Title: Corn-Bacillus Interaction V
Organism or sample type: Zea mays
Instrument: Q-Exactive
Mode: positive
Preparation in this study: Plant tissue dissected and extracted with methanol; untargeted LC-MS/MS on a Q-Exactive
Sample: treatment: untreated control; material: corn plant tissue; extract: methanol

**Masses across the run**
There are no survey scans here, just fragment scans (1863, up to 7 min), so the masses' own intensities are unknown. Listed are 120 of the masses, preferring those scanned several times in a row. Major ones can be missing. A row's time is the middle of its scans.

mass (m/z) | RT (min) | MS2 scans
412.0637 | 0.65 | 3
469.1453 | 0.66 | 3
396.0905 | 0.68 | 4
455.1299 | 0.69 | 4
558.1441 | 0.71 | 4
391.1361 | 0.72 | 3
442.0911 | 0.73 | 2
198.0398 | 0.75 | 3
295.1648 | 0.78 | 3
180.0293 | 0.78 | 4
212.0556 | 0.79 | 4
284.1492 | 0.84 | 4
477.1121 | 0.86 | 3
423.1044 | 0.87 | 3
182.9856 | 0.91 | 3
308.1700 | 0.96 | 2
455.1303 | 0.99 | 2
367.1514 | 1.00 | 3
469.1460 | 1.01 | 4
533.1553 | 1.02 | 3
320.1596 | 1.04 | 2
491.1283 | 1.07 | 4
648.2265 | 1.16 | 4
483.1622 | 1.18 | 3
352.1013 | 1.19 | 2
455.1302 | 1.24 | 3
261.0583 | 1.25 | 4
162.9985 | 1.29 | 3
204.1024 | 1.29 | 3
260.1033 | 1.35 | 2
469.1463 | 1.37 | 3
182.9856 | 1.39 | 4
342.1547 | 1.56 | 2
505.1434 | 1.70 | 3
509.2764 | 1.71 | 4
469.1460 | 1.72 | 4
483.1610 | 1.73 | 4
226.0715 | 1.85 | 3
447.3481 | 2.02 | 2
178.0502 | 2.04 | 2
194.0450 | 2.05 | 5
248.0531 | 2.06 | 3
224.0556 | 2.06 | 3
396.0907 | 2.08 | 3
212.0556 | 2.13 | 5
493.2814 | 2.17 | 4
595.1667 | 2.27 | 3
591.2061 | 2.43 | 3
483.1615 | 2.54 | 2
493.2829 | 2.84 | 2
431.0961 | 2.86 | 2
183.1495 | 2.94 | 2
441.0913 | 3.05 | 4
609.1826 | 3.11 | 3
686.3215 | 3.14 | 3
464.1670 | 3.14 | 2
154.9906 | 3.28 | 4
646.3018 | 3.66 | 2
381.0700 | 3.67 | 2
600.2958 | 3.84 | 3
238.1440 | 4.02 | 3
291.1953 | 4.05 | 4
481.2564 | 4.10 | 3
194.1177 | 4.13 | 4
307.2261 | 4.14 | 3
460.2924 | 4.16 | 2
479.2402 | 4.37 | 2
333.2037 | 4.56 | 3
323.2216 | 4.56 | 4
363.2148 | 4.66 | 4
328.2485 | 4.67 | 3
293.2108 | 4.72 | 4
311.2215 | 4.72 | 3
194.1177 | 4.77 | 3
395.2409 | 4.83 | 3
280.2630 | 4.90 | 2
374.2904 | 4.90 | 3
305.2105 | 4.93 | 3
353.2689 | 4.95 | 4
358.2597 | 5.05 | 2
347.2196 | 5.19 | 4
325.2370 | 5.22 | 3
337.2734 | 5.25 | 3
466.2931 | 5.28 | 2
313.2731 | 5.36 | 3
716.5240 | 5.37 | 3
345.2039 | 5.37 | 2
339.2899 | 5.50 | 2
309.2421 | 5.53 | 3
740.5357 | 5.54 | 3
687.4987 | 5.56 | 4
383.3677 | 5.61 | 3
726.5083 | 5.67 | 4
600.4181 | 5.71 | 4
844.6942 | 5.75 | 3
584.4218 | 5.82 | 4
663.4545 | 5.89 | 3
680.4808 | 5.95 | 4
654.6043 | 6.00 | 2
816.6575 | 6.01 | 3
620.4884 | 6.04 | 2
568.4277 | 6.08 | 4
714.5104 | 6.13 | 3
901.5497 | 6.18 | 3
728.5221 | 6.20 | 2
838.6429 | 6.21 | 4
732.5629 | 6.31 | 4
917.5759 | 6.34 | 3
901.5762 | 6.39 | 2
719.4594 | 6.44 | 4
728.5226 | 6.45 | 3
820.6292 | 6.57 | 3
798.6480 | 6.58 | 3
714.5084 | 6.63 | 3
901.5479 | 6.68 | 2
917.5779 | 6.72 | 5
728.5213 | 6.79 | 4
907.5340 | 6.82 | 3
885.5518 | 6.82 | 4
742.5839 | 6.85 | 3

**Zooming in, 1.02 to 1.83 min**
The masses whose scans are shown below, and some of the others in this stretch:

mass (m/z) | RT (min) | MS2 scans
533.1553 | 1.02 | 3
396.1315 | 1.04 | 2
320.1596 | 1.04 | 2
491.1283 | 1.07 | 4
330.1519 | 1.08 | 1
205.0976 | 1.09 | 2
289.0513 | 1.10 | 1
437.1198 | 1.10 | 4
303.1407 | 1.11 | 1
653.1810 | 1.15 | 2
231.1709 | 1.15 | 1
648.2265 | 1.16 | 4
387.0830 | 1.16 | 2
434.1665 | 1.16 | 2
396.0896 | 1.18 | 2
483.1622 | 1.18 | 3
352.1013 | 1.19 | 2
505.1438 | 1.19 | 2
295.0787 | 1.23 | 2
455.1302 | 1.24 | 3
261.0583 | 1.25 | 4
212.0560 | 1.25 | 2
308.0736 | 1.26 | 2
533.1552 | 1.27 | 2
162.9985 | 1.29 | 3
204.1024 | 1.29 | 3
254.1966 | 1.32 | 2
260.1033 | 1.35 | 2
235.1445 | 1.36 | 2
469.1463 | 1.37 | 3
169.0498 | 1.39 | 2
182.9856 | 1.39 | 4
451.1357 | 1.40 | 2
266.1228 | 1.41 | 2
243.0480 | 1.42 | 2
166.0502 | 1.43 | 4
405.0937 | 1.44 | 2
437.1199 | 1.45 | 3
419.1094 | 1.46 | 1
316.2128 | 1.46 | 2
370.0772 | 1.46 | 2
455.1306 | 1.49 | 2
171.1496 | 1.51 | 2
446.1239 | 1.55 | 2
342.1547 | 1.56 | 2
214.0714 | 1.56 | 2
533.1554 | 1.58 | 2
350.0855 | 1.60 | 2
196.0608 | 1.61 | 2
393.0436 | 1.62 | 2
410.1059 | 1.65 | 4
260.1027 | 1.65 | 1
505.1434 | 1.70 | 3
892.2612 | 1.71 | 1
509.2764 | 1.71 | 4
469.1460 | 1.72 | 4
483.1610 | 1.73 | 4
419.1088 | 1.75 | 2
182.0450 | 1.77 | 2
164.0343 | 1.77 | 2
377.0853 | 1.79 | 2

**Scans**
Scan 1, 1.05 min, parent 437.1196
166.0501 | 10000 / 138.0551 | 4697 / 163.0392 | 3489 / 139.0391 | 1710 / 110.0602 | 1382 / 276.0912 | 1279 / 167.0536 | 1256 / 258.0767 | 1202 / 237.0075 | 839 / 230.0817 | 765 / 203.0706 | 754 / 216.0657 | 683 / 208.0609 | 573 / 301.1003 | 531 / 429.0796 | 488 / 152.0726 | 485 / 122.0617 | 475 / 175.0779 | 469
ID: Small ions: 139.0391 C7H7O3+, 138.0551 C7H8NO2+, 110.0602 C6H8NO+.

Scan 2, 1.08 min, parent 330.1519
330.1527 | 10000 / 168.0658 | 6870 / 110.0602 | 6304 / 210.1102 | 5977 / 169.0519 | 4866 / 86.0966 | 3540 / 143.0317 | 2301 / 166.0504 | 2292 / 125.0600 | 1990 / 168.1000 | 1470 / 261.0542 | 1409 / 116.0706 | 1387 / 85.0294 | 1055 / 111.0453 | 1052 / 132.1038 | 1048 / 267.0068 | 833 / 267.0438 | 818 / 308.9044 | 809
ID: Best ion formula, uncertain: C13H25NNaO7+. A better scan would help confirm this.
Peak assignments: m/z 85.0294 C4H5O2+; m/z 86.0966 C5H12N+; m/z 110.0602 C6H8NO+; m/z 116.0706 C5H10NO2+; m/z 125.0600 C7H9O2+; m/z 143.0317 C4H8NaO4+; m/z 166.0504 C8H8NO3+; m/z 168.0658 C8H10NO3+; m/z 168.1000 C7H15NNaO2+; m/z 210.1102 C9H17NNaO3+; m/z 330.1527 precursor

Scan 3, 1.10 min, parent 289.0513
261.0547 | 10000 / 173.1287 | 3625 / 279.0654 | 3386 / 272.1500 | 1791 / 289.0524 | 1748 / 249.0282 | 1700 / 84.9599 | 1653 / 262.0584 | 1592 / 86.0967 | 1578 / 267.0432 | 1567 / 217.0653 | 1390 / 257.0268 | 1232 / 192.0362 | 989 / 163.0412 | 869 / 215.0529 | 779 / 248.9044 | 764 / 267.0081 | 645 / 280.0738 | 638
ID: Likely iron adduct ion: FeC14H17O3+. A better scan would help confirm this.

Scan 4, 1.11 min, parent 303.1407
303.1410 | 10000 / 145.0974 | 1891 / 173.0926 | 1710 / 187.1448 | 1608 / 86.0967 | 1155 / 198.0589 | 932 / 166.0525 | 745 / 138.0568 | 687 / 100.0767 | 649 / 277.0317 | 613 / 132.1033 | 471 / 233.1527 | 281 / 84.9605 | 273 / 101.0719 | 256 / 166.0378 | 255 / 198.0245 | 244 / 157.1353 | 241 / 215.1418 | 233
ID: Small ions: 86.0967 C5H12N+. Often a marker: 86.0967 (leucine or isoleucine immonium); isomers are possible.

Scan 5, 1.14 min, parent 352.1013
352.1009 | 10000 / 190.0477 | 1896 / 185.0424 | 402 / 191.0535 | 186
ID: C14H19NNaO8+; most likely C14H19NO8 as [M+Na]+. No structure assigned.
Peak assignments: m/z 185.0424 C6H10NaO5+; m/z 190.0477 C8H9NNaO3+; m/z 352.1009 precursor
Ranked candidates for C14H19NO8 [M+Na]+: Lithospermoside, N#CC=C1C=CC(O)C(O)C1OC1OC(CO)C(O)C(O)C1O, p=0.10; none of these, p=0.90

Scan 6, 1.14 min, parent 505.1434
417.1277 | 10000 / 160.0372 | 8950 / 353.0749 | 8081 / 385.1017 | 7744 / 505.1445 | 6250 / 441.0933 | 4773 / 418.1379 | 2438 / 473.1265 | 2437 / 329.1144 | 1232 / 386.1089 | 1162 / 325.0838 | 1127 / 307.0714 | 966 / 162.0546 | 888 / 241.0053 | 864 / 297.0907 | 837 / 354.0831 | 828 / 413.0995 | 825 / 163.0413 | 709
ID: Not annotated.

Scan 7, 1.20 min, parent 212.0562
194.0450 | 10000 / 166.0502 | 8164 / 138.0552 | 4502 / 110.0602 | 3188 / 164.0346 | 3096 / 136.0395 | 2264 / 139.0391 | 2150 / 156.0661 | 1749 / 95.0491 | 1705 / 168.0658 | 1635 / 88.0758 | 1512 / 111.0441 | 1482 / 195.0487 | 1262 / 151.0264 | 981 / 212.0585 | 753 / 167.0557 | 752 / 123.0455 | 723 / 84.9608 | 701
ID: [M+H]+ of C9H9NO5; best candidate, uncertain: DIMBOA, COc1ccc2c(c1)OC(O)C(=O)N2O.
Peak assignments: m/z 95.0491 C6H7O+; m/z 110.0602 C6H8NO+; m/z 111.0441 C6H7O2+; m/z 136.0395 C7H6NO2+ (C2H4O3 lost); m/z 138.0552 C7H8NO2+ (C2H2O3 lost); m/z 139.0391 C7H7O3+ (C2H3NO2 lost); m/z 156.0661 C7H10NO3+ (C2O2 lost); m/z 164.0346 C8H6NO3+ (CH4O2 lost); m/z 166.0502 C8H8NO3+ (CH2O2 lost); m/z 168.0658 C8H10NO3+ (CO2 lost); m/z 194.0450 C9H8NO4+ (H2O lost)
Ranked candidates for C9H9NO5 [M+H]+: DIMBOA, COc1ccc2c(c1)OC(O)C(=O)N2O, p=0.53; N-hydroxy-N-(2-hydroxy-4-methoxyphenyl)-2-oxoacetamide, COc1ccc(N(O)C(=O)C=O)c(O)c1, p=0.04; none of these, p=0.43

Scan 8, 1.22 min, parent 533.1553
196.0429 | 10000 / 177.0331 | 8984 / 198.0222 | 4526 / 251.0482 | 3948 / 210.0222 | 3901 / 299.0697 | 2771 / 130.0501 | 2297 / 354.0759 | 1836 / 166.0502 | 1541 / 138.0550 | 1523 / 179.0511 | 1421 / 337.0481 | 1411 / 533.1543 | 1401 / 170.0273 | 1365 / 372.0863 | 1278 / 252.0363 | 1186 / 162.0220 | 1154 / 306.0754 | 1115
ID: C20H29N4O11S+; most likely C20H28N4O11S as [M+H]+. No structure assigned. Class: Carboxylic acids and derivatives.
Peak assignments: m/z 130.0501 C5H8NO3+; m/z 138.0550 C7H8NO2+; m/z 162.0220 C5H8NO3S+; m/z 166.0502 C8H8NO3+; m/z 170.0273 C7H8NO2S+; m/z 179.0511 C8H9N3S+•; m/z 196.0429 C9H10NO2S+; m/z 198.0222 C8H8NO3S+; m/z 210.0222 C9H8NO3S+; m/z 252.0363 C7H10NO9+; m/z 299.0697 C12H15N2O5S+; m/z 337.0481 C14H13N2O6S+; m/z 354.0759 C14H16N3O6S+; m/z 372.0863 C14H18N3O7S+; m/z 533.1543 precursor

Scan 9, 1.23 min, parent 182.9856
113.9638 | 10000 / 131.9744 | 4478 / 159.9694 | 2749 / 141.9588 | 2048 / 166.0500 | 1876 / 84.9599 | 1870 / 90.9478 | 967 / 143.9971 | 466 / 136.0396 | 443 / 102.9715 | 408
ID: Likely inorganic or metal-containing ion.

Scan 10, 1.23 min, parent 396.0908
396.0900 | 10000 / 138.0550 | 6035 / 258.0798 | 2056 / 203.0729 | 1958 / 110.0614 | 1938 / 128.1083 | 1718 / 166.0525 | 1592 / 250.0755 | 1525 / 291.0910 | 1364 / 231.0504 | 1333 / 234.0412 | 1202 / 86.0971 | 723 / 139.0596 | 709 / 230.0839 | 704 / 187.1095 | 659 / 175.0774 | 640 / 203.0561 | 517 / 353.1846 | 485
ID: Composition C15H19NNaO10+; not identified further. A better scan would help confirm this.

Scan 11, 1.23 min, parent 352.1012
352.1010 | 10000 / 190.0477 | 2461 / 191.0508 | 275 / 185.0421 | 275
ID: C14H19NNaO8+; most likely C14H19NO8 as [M+Na]+. No structure assigned.
Peak assignments: m/z 185.0421 C6H10NaO5+; m/z 190.0477 C8H9NNaO3+; m/z 352.1010 precursor
Ranked candidates for C14H19NO8 [M+Na]+: Lithospermoside, N#CC=C1C=CC(O)C(O)C1OC1OC(CO)C(O)C(O)C1O, p=0.10; none of these, p=0.90

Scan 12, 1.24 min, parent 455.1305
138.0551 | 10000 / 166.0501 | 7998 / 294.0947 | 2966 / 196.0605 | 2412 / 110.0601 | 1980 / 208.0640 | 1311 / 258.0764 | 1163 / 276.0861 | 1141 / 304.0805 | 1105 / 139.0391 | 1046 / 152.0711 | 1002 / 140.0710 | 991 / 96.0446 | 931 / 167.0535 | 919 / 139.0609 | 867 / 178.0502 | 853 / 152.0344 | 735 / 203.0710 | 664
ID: Candidate ion formulas, none certain: C20H27N2O6S2+, score 0.10. Small ions: 152.0711 C8H10NO2+, 140.0710 C7H10NO2+, 139.0391 C7H7O3+, 138.0551 C7H8NO2+, 110.0601 C6H8NO+, 96.0446 C5H6NO+.

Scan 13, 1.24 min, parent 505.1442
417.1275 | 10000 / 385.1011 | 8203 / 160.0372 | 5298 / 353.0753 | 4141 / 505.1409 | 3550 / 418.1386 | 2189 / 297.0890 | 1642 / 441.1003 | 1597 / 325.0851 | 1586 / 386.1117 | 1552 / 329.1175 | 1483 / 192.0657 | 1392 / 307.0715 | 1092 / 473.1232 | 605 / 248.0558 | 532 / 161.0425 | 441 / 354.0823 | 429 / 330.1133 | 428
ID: No annotation.

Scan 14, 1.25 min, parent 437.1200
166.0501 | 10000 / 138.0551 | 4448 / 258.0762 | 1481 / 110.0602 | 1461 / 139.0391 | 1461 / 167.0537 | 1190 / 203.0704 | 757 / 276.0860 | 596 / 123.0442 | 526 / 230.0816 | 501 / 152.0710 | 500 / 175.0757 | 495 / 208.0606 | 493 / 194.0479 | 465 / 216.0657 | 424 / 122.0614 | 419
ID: Small ions: 152.0710 C8H10NO2+, 139.0391 C7H7O3+, 138.0551 C7H8NO2+, 123.0442 C7H7O2+, 110.0602 C6H8NO+.

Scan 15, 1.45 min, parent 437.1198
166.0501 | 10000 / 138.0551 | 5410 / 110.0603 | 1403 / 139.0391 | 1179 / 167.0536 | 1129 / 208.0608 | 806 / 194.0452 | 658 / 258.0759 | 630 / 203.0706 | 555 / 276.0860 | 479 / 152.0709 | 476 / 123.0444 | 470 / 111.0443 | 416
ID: Small ions: 139.0391 C7H7O3+, 138.0551 C7H8NO2+, 110.0603 C6H8NO+.

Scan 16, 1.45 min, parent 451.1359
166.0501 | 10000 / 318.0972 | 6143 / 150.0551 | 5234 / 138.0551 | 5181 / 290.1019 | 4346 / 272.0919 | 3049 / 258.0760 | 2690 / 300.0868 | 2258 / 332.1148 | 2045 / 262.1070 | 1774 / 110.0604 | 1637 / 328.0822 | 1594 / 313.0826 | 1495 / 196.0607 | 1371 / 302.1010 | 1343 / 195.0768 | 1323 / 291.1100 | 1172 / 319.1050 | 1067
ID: Best ion formula, uncertain: C20H23N2O10+. Another ion of the same compound would help confirm this.
Peak assignments: m/z 110.0604 C6H8NO+; m/z 138.0551 C7H8NO2+; m/z 150.0551 C8H8NO2+; m/z 166.0501 C8H8NO3+; m/z 195.0768 C9H11N2O3+; m/z 196.0607 C9H10NO4+; m/z 258.0760 C14H12NO4+; m/z 262.1070 C14H16NO4+; m/z 272.0919 C15H14NO4+; m/z 290.1019 C15H16NO5+; m/z 291.1100 C15H17NO5+•; m/z 300.0868 C16H14NO5+; m/z 302.1010 C16H16NO5+; m/z 313.0826 C16H13N2O5+; m/z 318.0972 C16H16NO6+; m/z 319.1050 C16H17NO6+•; m/z 328.0822 C17H14NO6+

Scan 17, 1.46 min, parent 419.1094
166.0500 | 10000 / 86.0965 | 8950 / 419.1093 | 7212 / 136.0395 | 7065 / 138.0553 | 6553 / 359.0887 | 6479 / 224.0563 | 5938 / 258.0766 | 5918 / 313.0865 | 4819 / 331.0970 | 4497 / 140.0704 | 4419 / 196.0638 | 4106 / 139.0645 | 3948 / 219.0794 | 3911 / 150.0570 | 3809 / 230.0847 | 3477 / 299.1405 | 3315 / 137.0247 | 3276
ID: Losses from the precursor: C2H4O2 to 359.0887. Small ions: 138.0553 C7H8NO2+, 86.0965 C5H12N+. Often a marker: 86.0965 (leucine or isoleucine immonium); isomers are possible.

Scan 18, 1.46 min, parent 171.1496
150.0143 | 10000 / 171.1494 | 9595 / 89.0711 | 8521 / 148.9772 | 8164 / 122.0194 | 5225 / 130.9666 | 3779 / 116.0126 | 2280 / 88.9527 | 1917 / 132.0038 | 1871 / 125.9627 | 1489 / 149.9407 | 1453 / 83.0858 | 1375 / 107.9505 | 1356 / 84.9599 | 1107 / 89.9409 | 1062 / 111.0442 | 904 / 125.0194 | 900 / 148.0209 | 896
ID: Best ion formula, uncertain: C9H19N2O+. A better scan would help confirm this. Much of the strong signal is not assigned to this ion.

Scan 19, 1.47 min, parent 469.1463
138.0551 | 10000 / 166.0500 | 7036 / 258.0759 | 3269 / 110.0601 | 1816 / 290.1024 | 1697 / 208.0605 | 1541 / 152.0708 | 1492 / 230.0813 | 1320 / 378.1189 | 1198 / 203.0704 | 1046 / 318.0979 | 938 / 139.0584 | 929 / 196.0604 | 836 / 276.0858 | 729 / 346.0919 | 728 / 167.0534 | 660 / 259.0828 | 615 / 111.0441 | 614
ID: Likely metal adduct ion.

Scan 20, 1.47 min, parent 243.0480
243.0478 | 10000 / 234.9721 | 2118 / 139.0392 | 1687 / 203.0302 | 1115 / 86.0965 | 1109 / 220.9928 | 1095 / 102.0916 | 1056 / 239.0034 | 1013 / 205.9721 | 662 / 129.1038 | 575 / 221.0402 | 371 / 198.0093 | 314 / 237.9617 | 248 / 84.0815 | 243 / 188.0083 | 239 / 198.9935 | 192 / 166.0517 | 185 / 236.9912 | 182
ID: Unassigned.

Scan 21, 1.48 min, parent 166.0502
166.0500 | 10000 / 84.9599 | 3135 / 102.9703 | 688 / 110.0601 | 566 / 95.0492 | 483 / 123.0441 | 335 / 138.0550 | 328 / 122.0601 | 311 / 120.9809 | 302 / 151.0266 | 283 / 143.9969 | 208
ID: Likely calcium adduct ion: CaC2H12N3O3+.

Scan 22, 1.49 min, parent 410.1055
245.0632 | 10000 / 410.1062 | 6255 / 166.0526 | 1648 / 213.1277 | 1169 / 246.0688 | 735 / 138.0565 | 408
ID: Candidate ion formulas, none certain: C22H20NO5S+, score 0.58.

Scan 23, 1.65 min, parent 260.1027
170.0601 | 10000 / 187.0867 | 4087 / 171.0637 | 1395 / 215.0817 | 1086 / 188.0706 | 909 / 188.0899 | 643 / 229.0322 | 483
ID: C13H14N3O3+; most likely C13H13N3O3 as [M+H]+. No structure assigned.
Peak assignments: m/z 170.0601 C11H8NO+ (C2H6N2O2 lost); m/z 187.0867 C11H11N2O+ (C2H3NO2 lost); m/z 188.0706 C11H10NO2+ (C2H4N2O lost); m/z 215.0817 C12H11N2O2+ (CH3NO lost)

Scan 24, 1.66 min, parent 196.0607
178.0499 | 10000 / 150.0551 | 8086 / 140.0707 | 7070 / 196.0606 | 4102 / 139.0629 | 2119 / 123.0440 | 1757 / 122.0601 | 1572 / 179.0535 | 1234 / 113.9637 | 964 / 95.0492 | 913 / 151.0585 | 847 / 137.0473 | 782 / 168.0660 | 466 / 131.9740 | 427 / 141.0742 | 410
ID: Composition C9H10NO4+; not identified further.
Peak assignments: m/z 95.0492 C6H7O+; m/z 122.0601 C7H8NO+ (C2H2O3 lost); m/z 123.0440 C7H7O2+ (C2H3NO2 lost); m/z 139.0629 C7H9NO2+•; m/z 140.0707 C7H10NO2+ (C2O2 lost); m/z 150.0551 C8H8NO2+ (CH2O2 lost); m/z 168.0660 C8H10NO3+ (CO lost); m/z 178.0499 C9H8NO3+ (H2O lost); m/z 196.0606 precursor

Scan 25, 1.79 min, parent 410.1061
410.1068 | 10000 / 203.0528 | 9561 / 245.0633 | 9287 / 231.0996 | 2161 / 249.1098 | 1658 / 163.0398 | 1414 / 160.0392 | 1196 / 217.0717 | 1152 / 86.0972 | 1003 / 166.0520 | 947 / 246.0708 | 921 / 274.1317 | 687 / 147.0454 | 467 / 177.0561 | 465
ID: C16H21NNaO10+; most likely C16H21NO10 as [M+Na]+. No structure assigned. A better scan would help confirm this.
Peak assignments: m/z 86.0972 C5H12N+; m/z 160.0392 C9H6NO2+; m/z 163.0398 C9H7O3+; m/z 203.0528 C6H12NaO6+; m/z 217.0717 C9H13O6+; m/z 231.0996 C12H16NaO3+; m/z 245.0633 C8H14NaO7+; m/z 249.1098 C12H18NaO4+; m/z 410.1068 precursor
Ranked candidates for C16H21NO10 [M+Na]+: COc1ccc2c(c1OC)OC(OC1OC(CO)C(O)C(O)C1O)C(=O)N2, p=0.34; CON1C(=O)C(OC2OC(CO)C(O)C(O)C2O)Oc2cc(CO)ccc21, p=0.03; none of these, p=0.63

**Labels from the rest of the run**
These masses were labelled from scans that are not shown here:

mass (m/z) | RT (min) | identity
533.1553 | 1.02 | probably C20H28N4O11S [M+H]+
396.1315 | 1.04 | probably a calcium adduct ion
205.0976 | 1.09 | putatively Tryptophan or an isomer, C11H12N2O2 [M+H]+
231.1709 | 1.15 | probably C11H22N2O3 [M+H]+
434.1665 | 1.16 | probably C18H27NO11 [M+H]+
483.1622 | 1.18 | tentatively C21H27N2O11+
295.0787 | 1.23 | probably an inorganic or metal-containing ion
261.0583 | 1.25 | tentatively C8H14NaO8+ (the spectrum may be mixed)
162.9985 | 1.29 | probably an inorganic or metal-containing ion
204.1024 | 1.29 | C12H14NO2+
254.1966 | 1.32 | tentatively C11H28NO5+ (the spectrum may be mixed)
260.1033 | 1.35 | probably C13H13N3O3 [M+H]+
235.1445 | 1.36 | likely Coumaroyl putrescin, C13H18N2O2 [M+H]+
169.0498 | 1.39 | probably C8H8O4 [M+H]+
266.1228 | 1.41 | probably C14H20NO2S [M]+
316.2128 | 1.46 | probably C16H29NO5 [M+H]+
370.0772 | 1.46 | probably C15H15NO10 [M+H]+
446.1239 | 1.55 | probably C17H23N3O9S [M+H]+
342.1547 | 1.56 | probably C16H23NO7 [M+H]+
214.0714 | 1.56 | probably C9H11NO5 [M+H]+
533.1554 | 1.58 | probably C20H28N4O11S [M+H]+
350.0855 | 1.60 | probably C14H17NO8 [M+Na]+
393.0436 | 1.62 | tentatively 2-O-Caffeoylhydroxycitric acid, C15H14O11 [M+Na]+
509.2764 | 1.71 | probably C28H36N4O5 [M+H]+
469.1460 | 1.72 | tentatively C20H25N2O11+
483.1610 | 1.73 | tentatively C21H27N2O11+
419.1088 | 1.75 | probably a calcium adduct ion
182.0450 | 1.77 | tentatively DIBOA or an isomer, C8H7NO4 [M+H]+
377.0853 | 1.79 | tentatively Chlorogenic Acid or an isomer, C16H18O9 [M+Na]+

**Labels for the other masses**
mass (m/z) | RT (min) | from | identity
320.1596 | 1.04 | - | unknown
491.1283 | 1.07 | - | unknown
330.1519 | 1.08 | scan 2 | tentatively C13H25NNaO7+
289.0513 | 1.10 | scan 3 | probably an iron adduct ion
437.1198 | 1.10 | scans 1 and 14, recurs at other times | unknown (perhaps background, or a peak's tail)
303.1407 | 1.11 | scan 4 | unknown
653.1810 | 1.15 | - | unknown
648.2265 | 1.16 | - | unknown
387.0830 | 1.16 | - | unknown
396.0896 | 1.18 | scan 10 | probably C15H19NNaO10+
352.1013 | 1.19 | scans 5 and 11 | probably C14H19NO8 [M+Na]+
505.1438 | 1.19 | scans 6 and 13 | unknown
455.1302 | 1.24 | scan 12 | unknown
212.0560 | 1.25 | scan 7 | tentatively DIMBOA, C9H9NO5 [M+H]+
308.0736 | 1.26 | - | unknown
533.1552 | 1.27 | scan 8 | probably C20H28N4O11S [M+H]+
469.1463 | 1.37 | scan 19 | probably a metal adduct ion
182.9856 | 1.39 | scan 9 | probably an inorganic or metal-containing ion
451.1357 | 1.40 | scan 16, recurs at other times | tentatively C20H23N2O10+ (perhaps background, or a peak's tail)
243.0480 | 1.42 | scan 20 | unknown
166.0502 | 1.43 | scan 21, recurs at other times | probably a calcium adduct ion (perhaps background, or a peak's tail)
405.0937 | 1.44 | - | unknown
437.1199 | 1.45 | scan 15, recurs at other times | unknown (perhaps background, or a peak's tail)
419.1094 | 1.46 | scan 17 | unknown
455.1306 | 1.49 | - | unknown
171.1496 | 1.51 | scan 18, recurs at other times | tentatively C9H19N2O+ (the spectrum may be mixed) (perhaps background, or a peak's tail)
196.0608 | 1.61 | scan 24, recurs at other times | C9H10NO4+ (perhaps background, or a peak's tail)
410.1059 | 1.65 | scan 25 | probably C16H21NO10 [M+Na]+
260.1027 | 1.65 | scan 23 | probably C13H13N3O3 [M+H]+
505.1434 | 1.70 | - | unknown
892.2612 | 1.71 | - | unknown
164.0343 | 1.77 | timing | probably [M+H-H2O]+ of the molecule that gives 182.0450 (tentatively DIBOA or an isomer)

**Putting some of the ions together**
- At 1.77 min, 2 masses probably come from one molecule, tentatively DIBOA or an isomer (C8H7NO4): 182.0450 [M+H]+ and 164.0343 [M+H-H2O]+.